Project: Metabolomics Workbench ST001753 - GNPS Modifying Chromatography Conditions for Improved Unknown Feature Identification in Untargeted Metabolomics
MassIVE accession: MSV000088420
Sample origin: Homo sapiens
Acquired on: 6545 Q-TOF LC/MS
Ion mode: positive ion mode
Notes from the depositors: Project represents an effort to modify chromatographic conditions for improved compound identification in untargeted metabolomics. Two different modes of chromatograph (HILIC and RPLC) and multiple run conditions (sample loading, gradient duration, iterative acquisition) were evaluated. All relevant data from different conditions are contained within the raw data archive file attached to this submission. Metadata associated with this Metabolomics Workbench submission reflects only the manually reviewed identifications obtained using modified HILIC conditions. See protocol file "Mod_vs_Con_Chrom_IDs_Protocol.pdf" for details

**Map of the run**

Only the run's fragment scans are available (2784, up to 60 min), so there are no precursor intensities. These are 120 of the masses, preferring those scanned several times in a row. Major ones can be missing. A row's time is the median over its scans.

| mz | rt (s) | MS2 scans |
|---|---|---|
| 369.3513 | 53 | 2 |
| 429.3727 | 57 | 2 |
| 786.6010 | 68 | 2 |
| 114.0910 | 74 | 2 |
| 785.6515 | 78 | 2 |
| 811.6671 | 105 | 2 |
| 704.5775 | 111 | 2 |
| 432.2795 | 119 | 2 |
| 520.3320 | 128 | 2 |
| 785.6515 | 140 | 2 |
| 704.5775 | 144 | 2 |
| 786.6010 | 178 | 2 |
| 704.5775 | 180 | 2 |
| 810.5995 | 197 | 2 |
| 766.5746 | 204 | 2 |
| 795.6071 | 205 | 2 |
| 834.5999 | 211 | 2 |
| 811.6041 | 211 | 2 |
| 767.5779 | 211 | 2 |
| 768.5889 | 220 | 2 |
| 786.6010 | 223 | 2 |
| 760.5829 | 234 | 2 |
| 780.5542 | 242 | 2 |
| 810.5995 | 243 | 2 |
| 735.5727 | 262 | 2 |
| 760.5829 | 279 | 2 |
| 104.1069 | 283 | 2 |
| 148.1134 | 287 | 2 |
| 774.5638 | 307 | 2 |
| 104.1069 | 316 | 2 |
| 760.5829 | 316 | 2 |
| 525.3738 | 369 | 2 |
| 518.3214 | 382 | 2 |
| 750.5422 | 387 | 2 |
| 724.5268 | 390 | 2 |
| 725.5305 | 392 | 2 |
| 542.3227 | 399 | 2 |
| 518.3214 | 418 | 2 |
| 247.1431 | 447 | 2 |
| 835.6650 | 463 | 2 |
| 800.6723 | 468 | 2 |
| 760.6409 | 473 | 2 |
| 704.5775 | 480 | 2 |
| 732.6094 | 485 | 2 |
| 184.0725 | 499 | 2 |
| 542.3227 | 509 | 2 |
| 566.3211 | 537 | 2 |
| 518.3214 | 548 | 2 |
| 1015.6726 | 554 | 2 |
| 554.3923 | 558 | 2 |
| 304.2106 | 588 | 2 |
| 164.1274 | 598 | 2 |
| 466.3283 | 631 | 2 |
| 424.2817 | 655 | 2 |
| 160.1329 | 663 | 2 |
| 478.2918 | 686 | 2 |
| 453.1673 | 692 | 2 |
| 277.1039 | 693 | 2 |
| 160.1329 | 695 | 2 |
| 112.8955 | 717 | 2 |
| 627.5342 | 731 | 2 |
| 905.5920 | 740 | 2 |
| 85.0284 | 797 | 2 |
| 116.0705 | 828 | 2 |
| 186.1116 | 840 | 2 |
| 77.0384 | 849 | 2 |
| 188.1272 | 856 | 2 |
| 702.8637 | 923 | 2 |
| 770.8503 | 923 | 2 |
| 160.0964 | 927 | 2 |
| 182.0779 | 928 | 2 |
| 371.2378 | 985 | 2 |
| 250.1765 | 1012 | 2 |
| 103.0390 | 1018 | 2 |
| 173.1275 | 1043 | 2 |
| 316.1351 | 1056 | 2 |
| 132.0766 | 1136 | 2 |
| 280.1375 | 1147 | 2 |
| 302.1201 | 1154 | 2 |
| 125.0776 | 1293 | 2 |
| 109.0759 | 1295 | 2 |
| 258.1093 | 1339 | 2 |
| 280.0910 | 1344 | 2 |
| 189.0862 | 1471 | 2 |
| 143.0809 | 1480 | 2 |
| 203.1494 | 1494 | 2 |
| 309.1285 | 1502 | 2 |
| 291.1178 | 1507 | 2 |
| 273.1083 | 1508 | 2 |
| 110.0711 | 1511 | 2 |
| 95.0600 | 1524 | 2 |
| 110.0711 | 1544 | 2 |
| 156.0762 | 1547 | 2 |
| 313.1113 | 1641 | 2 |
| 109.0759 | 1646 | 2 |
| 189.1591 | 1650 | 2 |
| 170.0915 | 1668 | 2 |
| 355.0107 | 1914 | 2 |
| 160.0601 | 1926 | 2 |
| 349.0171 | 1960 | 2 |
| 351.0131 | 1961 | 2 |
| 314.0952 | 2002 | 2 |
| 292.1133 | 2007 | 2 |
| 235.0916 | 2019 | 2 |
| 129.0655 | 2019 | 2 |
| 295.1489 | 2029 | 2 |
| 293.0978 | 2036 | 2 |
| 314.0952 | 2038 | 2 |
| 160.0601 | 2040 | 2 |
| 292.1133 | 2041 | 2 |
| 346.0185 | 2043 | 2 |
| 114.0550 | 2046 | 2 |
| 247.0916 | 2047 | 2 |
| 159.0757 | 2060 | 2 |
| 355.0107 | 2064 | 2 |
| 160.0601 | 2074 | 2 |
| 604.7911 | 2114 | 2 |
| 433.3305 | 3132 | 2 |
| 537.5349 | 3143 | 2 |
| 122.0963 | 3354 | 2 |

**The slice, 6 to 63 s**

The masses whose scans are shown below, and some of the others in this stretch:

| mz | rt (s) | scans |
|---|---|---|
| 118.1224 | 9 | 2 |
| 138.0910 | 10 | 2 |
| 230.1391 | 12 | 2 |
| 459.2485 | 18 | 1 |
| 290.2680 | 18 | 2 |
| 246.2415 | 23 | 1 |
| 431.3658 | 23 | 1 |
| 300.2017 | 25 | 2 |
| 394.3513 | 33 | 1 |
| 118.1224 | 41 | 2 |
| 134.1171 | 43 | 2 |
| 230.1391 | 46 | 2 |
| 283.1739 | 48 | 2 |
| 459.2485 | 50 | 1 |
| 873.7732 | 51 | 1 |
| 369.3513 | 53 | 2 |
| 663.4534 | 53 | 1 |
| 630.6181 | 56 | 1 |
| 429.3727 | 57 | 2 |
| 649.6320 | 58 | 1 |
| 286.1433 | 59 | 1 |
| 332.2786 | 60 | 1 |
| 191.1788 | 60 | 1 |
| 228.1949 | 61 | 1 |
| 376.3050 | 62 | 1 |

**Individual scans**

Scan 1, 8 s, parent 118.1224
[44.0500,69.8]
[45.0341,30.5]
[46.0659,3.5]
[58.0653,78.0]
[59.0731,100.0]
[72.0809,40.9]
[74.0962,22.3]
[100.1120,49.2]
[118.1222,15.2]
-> Likely N,N-Diethylethanolamine, CCN(CC)CCO (C6H15NO, [M+H]+). (p = 0.80).
Annotated peaks: 44.0500 = C2H6N+ (loss of C4H10O); 45.0341 = C2H5O+ (loss of C4H11N); 58.0653 = C3H8N+ (loss of C3H8O); 72.0809 = C4H10N+ (loss of C2H6O); 74.0962 = C4H12N+ (loss of C2H4O); 100.1120 = C6H14N+ (loss of H2O); 118.1222 = C6H16NO+ (precursor)
Possible structures for C6H15NO [M+H]+ (probability): 80% N,N-Diethylethanolamine, CCN(CC)CCO; 20% something else

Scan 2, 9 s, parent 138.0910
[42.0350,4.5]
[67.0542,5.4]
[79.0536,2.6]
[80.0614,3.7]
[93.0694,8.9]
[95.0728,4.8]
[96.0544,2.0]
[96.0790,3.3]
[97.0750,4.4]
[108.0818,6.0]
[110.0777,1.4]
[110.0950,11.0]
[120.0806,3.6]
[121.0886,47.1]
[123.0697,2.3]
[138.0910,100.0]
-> Likely formula C8H11NO ([M+H]+, ion C8H12NO+). (p = 0.72).
Annotated peaks: 67.0542 = C5H7+ (loss of C3H5NO); 79.0536 = C6H7+ (loss of C2H5NO); 93.0694 = C7H9+ (loss of CH3NO); 120.0806 = C8H10N+ (loss of H2O); 121.0886 = C8H11N+•; 138.0910 = C8H12NO+ (precursor)
Possible structures (probability): 25% 2,4,6-Trimethylpyridine 1-oxide, Cc1cc(C)[n+]([O-])c(C)c1 as [M+H]+; 13% 1-hydroxy-2,4,5-trimethylpyridin-1-ium, Cc1cc(C)[n+](O)cc1C as [M]+; 9% 1-hydroxy-2,3,6-trimethylpyridin-1-ium, Cc1ccc(C)[n+](O)c1C as [M]+; 7% 1-hydroxy-2,3,4-trimethylpyridin-1-ium, Cc1cc[n+](O)c(C)c1C as [M]+; 4% 2,3,5-trimethyl-1-oxidopyridin-1-ium, Cc1cc(C)c(C)[n+]([O-])c1 as [M+H]+; 42% something else

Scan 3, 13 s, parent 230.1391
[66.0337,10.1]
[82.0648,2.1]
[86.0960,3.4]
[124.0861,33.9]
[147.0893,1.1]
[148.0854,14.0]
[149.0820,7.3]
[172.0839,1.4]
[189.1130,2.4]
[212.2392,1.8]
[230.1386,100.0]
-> Ion formula probably C12H16N5+. (p = 0.87).
Annotated peaks: 66.0337 = C4H4N+; 82.0648 = C5H8N+; 86.0960 = C5H12N+; 124.0861 = C6H10N3+; 149.0820 = C7H9N4+ (loss of C5H7N); 189.1130 = C10H13N4+ (loss of C2H3N); 230.1386 = C12H16N5+ (precursor)

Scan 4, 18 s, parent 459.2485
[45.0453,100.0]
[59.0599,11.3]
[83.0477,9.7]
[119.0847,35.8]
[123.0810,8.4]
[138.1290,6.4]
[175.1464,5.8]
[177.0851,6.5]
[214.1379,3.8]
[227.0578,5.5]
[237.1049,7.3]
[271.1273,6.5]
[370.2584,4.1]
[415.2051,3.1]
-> Low-mass fragments fit 123.0810 C8H11O+, 119.0847 C9H11+, 59.0599 C2H7N2+.

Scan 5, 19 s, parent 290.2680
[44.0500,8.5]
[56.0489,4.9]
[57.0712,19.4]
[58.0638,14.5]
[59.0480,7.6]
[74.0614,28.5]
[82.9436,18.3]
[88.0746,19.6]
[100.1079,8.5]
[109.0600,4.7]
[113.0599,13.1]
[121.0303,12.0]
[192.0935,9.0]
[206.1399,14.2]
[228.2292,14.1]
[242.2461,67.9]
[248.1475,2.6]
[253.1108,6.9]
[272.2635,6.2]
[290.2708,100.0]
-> Low-mass fragments fit 88.0746 C4H10NO+, 59.0480 C3H7O+, 56.0489 C3H6N+, 44.0500 C2H6N+.

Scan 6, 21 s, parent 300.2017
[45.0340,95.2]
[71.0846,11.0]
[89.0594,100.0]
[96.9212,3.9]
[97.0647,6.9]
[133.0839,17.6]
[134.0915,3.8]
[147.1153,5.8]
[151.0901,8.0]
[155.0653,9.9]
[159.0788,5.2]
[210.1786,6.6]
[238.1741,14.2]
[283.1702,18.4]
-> Likely Hexaethylene glycol, OCCOCCOCCOCCOCCOCCO (C12H26O7, [M+NH4]+). (p = 0.88).
Annotated peaks: 45.0340 = C2H5O+; 71.0846 = C5H11+; 89.0594 = C4H9O2+; 97.0647 = C6H9O+
Possible structures for C12H26O7 [M+NH4]+ (probability): 88% Hexaethylene glycol, OCCOCCOCCOCCOCCOCCO; 12% something else

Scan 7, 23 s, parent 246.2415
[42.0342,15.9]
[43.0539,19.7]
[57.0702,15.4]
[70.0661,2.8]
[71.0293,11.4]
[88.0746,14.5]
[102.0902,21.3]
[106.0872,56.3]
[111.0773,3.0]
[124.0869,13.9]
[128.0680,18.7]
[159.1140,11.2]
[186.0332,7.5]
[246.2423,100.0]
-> Ion formula probably C14H32NO2+. This scan alone may not settle the call.

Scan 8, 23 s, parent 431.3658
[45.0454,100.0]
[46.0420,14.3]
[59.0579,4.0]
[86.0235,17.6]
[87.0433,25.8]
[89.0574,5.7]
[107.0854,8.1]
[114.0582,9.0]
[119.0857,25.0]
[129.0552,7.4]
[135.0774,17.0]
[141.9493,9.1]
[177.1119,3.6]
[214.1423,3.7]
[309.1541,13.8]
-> Low-mass fragments fit 129.0552 C6H9O3+, 119.0857 C9H11+, 107.0854 C8H11+, 87.0433 C4H7O2+, 86.0235 C3H4NO2+.

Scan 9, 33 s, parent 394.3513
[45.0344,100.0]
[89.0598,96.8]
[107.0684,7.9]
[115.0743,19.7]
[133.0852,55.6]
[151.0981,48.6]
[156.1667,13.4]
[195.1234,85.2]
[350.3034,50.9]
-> Ion formula probably C21H48NO5+. This spectrum alone may not be enough to confirm it. (p = 0.79).
Annotated peaks: 45.0344 = C2H5O+; 115.0743 = C6H11O2+; 195.1234 = C8H19O5+
Possible structures for C21H44O5 [M+NH4]+ (probability): 11% 2-[2-[2-(2-tridecoxyethoxy)ethoxy]ethoxy]ethanol, CCCCCCCCCCCCCOCCOCCOCCOCCO; 89% something else

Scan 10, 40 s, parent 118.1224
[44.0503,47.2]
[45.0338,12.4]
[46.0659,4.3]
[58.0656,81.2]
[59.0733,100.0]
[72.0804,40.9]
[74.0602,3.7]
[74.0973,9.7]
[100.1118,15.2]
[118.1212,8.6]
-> Likely N,N-Diethylethanolamine, CCN(CC)CCO (C6H15NO, [M+H]+). (p = 0.80).
Annotated peaks: 44.0503 = C2H6N+ (loss of C4H10O); 45.0338 = C2H5O+ (loss of C4H11N); 46.0659 = C2H8N+ (loss of C4H8O); 58.0656 = C3H8N+ (loss of C3H8O); 72.0804 = C4H10N+ (loss of C2H6O); 74.0973 = C4H12N+ (loss of C2H4O); 100.1118 = C6H14N+ (loss of H2O); 118.1212 = C6H16NO+ (precursor)
Possible structures for C6H15NO [M+H]+ (probability): 80% N,N-Diethylethanolamine, CCN(CC)CCO; 20% something else

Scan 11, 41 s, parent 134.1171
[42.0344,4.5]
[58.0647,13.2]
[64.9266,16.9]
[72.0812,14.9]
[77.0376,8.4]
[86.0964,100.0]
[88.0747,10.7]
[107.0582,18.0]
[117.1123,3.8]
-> Likely formula C6H15NO2 ([M+H]+, ion C6H16NO2+). (p = 0.88).
Annotated peaks: 42.0344 = C2H4N+; 58.0647 = C3H8N+ (loss of C3H8O2); 72.0812 = C4H10N+ (loss of C2H6O2); 86.0964 = C5H12N+ (loss of CH4O2); 88.0747 = C4H10NO+ (loss of C2H6O)

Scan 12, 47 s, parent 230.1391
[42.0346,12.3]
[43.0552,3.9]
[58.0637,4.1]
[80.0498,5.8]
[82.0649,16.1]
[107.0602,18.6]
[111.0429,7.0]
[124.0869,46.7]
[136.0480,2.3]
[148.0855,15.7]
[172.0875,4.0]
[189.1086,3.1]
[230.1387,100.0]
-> Ion formula C12H16N5+; adduct and structure open. (p = 0.94).
Annotated peaks: 42.0346 = C2H4N+; 80.0498 = C5H6N+; 82.0649 = C5H8N+; 107.0602 = C6H7N2+; 124.0869 = C6H10N3+; 172.0875 = C10H10N3+ (loss of C2H6N2); 230.1387 = C12H16N5+ (precursor)

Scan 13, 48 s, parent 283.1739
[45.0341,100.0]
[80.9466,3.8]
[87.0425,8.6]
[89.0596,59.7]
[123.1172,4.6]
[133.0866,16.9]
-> C12H26O7, seen as [M+H]+; assigned to Hexaethylene glycol, OCCOCCOCCOCCOCCOCCO. (p = 0.95).
Annotated peaks: 45.0341 = C2H5O+; 89.0596 = C4H9O2+; 123.1172 = C9H15+; 133.0866 = C6H13O3+
Possible structures for C12H26O7 [M+H]+ (probability): 95% Hexaethylene glycol, OCCOCCOCCOCCOCCOCCO; 5% something else

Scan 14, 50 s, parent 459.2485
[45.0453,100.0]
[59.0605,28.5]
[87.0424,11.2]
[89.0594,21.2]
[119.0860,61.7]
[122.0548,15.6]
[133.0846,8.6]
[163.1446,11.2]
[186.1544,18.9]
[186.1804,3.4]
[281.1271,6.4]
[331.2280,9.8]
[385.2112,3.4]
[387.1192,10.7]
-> Low-mass fragments fit 119.0860 C9H11+, 89.0594 C4H9O2+, 59.0605 C2H7N2+. Often a marker: 89.0594 (polyethylene glycol unit); isomers are possible.

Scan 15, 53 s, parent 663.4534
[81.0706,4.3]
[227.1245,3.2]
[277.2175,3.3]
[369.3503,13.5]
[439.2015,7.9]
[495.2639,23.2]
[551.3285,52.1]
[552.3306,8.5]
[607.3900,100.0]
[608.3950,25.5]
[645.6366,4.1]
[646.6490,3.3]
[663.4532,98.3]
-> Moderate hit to Tris(2,4-di-tert-butylphenyl)phosphate, CC(C)(C)c1ccc(OP(=O)(Oc2ccc(C(C)(C)C)cc2C(C)(C)C)Oc2ccc(C(C)(C)C)cc2C(C)(C)C)c(C(C)(C)C)c1; C42H63O4P as [M+H]+. The formula is firmer than the structure.
Annotated peaks: 439.2015 = C26H32O4P+; 495.2639 = C30H40O4P+; 551.3285 = C34H48O4P+; 607.3900 = C38H56O4P+ (loss of C4H8); 663.4532 = C42H64O4P+ (precursor)

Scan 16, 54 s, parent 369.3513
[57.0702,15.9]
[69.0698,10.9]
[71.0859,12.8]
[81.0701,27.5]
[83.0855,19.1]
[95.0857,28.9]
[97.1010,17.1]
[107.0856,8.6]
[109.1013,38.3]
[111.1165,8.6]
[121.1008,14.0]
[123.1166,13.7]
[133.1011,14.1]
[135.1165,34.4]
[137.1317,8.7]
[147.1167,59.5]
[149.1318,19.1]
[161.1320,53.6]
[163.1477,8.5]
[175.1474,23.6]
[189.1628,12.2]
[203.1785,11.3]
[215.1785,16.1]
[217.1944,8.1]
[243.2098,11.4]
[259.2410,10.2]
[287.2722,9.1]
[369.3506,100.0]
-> Ion formula C27H45+; adduct and structure open. (p = 1.00). Class: Steroids and steroid derivatives.
Annotated peaks: 57.0702 = C4H9+; 69.0698 = C5H9+; 71.0859 = C5H11+; 81.0701 = C6H9+; 83.0855 = C6H11+; 95.0857 = C7H11+; 97.1010 = C7H13+; 107.0856 = C8H11+; 109.1013 = C8H13+; 111.1165 = C8H15+; 121.1008 = C9H13+; 123.1166 = C9H15+; 133.1011 = C10H13+; 135.1165 = C10H15+; 137.1317 = C10H17+; 147.1167 = C11H15+; 149.1318 = C11H17+; 161.1320 = C12H17+; 163.1477 = C12H19+; 175.1474 = C13H19+; 189.1628 = C14H21+; 203.1785 = C15H23+; 215.1785 = C16H23+; 217.1944 = C16H25+; 243.2098 = C18H27+; 259.2410 = C19H31+; 287.2722 = C21H35+ (loss of C6H10); 369.3506 = C27H45+ (precursor)

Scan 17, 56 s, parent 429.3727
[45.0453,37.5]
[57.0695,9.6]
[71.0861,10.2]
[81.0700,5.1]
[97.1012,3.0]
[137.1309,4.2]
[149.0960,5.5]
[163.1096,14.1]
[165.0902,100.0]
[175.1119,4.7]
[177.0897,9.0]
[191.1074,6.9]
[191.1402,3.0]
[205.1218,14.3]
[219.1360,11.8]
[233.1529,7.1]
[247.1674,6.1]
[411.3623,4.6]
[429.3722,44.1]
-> Ion formula C29H49O2+; adduct and structure open. (p = 0.99).
Annotated peaks: 57.0695 = C4H9+; 71.0861 = C5H11+; 81.0700 = C6H9+; 149.0960 = C10H13O+; 165.0902 = C10H13O2+; 175.1119 = C12H15O+; 177.0897 = C11H13O2+; 191.1074 = C12H15O2+; 205.1218 = C13H17O2+; 233.1529 = C15H21O2+; 247.1674 = C16H23O2+; 411.3623 = C29H47O+ (loss of H2O); 429.3722 = C29H49O2+ (precursor)
Possible structures (probability): 12% Cc1c(C)c2c(c(C)c1O)C=CC(C)(CCCC(C)CCCC(C)CCCC(C)C)O2 as [M+H]+; 9% Tocopherylquinone, CC1=C(C)C(=O)C(CCC(C)(O)CCCC(C)CCCC(C)CCCC(C)C)=C(C)C1=O as [M+H-H2O]+; 4% Cc1c(C)c2c(c(C)c1O)CCC(C)(CCCC(C)CCCC(C)CCCC(C)(C)O)O2 as [M+H-H2O]+; 3% 13-hydroxy-alpha-tocopherol, Cc1c(C)c2c(c(C)c1O)CCC(C)(CCCC(C)CCCC(C)CCCC(C)CO)O2 as [M+H-H2O]+; 72% something else

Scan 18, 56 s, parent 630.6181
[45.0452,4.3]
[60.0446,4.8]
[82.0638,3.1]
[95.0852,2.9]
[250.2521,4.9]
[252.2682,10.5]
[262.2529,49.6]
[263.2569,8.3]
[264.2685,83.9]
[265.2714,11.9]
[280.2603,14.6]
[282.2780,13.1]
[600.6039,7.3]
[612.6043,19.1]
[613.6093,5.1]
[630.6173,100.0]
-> Level 3: Cer 42:2;O2 | C42H81NO3 | [M+H-H2O]+.
Annotated peaks: 60.0446 = C2H6NO+; 250.2521 = C17H32N+; 252.2682 = C17H34N+; 262.2529 = C18H32N+; 264.2685 = C18H34N+; 282.2780 = C18H36NO+; 600.6039 = C41H78NO+ (loss of CH2O); 612.6043 = C42H78NO+ (loss of H2O); 630.6173 = C42H80NO2+ (precursor)

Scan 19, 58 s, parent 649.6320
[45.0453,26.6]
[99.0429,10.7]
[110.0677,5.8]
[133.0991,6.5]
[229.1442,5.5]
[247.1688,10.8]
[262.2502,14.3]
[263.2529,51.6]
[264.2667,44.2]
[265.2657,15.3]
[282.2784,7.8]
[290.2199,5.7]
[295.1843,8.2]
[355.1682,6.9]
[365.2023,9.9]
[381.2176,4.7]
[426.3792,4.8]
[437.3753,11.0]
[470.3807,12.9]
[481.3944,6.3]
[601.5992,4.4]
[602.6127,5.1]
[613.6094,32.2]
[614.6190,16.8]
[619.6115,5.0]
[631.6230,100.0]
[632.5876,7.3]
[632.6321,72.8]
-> Mass differences fit H2O to 631.6230, 2 H2O to 613.6094.

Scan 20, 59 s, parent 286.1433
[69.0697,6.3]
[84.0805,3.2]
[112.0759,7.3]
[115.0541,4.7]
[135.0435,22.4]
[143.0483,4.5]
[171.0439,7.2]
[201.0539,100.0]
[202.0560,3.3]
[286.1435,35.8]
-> Level 2: Piperine | C17H19NO3 | [M+H]+ | O=C(C=CC=Cc1ccc2c(c1)OCO2)N1CCCCC1.
Annotated peaks: 69.0697 = C5H9+; 84.0805 = C5H10N+ tetrahydropyridinium (piperidine type); 112.0759 = C6H10NO+; 115.0541 = C9H7+; 135.0435 = C8H7O2+; 143.0483 = C10H7O+; 171.0439 = C11H7O2+; 201.0539 = C12H9O3+ (loss of C5H11N); 286.1435 = C17H20NO3+ (precursor)

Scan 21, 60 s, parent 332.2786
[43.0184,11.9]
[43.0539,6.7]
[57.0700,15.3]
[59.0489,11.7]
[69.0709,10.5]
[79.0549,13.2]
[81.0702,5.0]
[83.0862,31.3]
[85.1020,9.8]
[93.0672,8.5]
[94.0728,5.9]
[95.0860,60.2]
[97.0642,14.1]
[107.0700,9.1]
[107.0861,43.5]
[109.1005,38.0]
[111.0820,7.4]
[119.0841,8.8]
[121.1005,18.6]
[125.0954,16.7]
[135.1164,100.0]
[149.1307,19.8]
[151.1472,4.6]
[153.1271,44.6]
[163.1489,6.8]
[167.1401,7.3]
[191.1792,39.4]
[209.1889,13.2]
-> Likely formula C18H34O4 ([M+NH4]+, ion C18H38NO4+). (p = 0.88).
Annotated peaks: 43.0184 = C2H3O+; 43.0539 = C3H7+; 57.0700 = C4H9+; 59.0489 = C3H7O+; 79.0549 = C6H7+; 81.0702 = C6H9+; 83.0862 = C6H11+; 85.1020 = C6H13+; 95.0860 = C7H11+; 97.0642 = C6H9O+; 107.0700 = C4H11O3+; 107.0861 = C8H11+; 109.1005 = C8H13+; 121.1005 = C9H13+; 125.0954 = C8H13O+; 135.1164 = C10H15+; 151.1472 = C11H19+; 153.1271 = C10H17O+
Possible structures for C18H34O4 [M+NH4]+ (probability): 15% CC(C)CC(C)(C#CC(C)(CC(C)C)OCCO)OCCO; 85% something else

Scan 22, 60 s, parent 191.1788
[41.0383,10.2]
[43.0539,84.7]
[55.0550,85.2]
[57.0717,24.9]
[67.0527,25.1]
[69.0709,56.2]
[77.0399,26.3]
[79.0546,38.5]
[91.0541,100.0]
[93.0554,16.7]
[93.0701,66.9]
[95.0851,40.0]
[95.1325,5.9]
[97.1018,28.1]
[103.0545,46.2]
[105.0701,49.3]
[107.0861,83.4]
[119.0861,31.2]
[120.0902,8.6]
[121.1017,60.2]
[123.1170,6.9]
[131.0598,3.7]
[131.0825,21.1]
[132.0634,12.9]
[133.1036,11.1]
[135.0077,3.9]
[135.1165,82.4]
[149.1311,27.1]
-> Ion formula C14H23+; adduct and structure open. Possibly formed in the source. (p = 1.00).
Annotated peaks: 41.0383 = C3H5+; 43.0539 = C3H7+; 55.0550 = C4H7+; 79.0546 = C6H7+; 91.0541 = C7H7+; 93.0701 = C7H9+ (loss of C7H14); 95.0851 = C7H11+ (loss of C7H12); 97.1018 = C7H13+ (loss of C7H10); 105.0701 = C8H9+ (loss of C6H14); 107.0861 = C8H11+ (loss of C6H12); 119.0861 = C9H11+ (loss of C5H12); 121.1017 = C9H13+ (loss of C5H10); 123.1170 = C9H15+ (loss of C5H8); 135.1165 = C10H15+ (loss of C4H8)

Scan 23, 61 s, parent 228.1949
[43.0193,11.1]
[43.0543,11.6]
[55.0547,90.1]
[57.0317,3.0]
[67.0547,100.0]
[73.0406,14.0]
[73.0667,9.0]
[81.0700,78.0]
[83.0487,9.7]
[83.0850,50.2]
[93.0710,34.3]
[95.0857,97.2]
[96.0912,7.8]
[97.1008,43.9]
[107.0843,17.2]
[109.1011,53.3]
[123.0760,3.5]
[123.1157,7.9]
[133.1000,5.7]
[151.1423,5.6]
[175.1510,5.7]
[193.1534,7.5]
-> Ion formula C13H26NO2+; adduct and structure open. (p = 1.00).
Annotated peaks: 43.0543 = C3H7+; 55.0547 = C4H7+; 67.0547 = C5H7+; 81.0700 = C6H9+; 83.0487 = C5H7O+; 83.0850 = C6H11+; 95.0857 = C7H11+; 97.1008 = C7H13+; 107.0843 = C8H11+; 109.1011 = C8H13+; 123.1157 = C9H15+; 133.1000 = C10H13+

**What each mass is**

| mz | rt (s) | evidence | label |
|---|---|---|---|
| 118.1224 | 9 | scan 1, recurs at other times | likely N,N-Diethylethanolamine, C6H15NO [M+H]+, usually a lab contaminant (perhaps background, or a peak's tail) |
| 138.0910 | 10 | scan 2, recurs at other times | probably C8H11NO [M+H]+ (perhaps background, or a peak's tail) |
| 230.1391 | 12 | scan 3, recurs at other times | tentatively C12H16N5+ (perhaps background, or a peak's tail) |
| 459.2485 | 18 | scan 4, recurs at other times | not assigned (perhaps background, or a peak's tail) |
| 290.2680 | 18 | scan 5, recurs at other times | not assigned (perhaps background, or a peak's tail) |
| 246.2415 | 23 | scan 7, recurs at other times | tentatively C14H32NO2+ (perhaps background, or a peak's tail) |
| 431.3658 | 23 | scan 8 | not assigned |
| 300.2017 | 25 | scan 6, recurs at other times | likely Hexaethylene glycol, C12H26O7 [M+NH4]+, usually a lab contaminant (perhaps background, or a peak's tail) |
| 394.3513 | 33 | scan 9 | tentatively C21H48NO5+ |
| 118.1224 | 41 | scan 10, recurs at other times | likely N,N-Diethylethanolamine, C6H15NO [M+H]+, usually a lab contaminant (perhaps background, or a peak's tail) |
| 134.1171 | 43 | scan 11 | probably C6H15NO2 [M+H]+ |
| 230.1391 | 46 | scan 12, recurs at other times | C12H16N5+ (perhaps background, or a peak's tail) |
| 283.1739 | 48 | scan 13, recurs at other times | Hexaethylene glycol, C12H26O7 [M+H]+, usually a lab contaminant (perhaps background, or a peak's tail) |
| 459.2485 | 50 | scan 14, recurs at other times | not assigned (perhaps background, or a peak's tail) |
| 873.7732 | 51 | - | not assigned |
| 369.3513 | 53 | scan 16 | C27H45+ |
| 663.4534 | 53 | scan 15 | tentatively Tris(2,4-di-tert-butylphenyl)phosphate or an isomer, C42H63O4P [M+H]+, usually a lab contaminant |
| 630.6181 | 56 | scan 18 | Cer 42:2;O2, C42H81NO3 [M+H-H2O]+ |
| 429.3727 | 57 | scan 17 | C29H49O2+ |
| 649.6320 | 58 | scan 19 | not assigned |
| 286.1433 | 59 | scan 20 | putatively Piperine, C17H19NO3 [M+H]+ |
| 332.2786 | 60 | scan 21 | probably C18H34O4 [M+NH4]+ |
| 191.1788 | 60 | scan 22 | C14H23+ |
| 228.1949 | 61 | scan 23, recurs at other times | C13H26NO2+ (perhaps background, or a peak's tail) |
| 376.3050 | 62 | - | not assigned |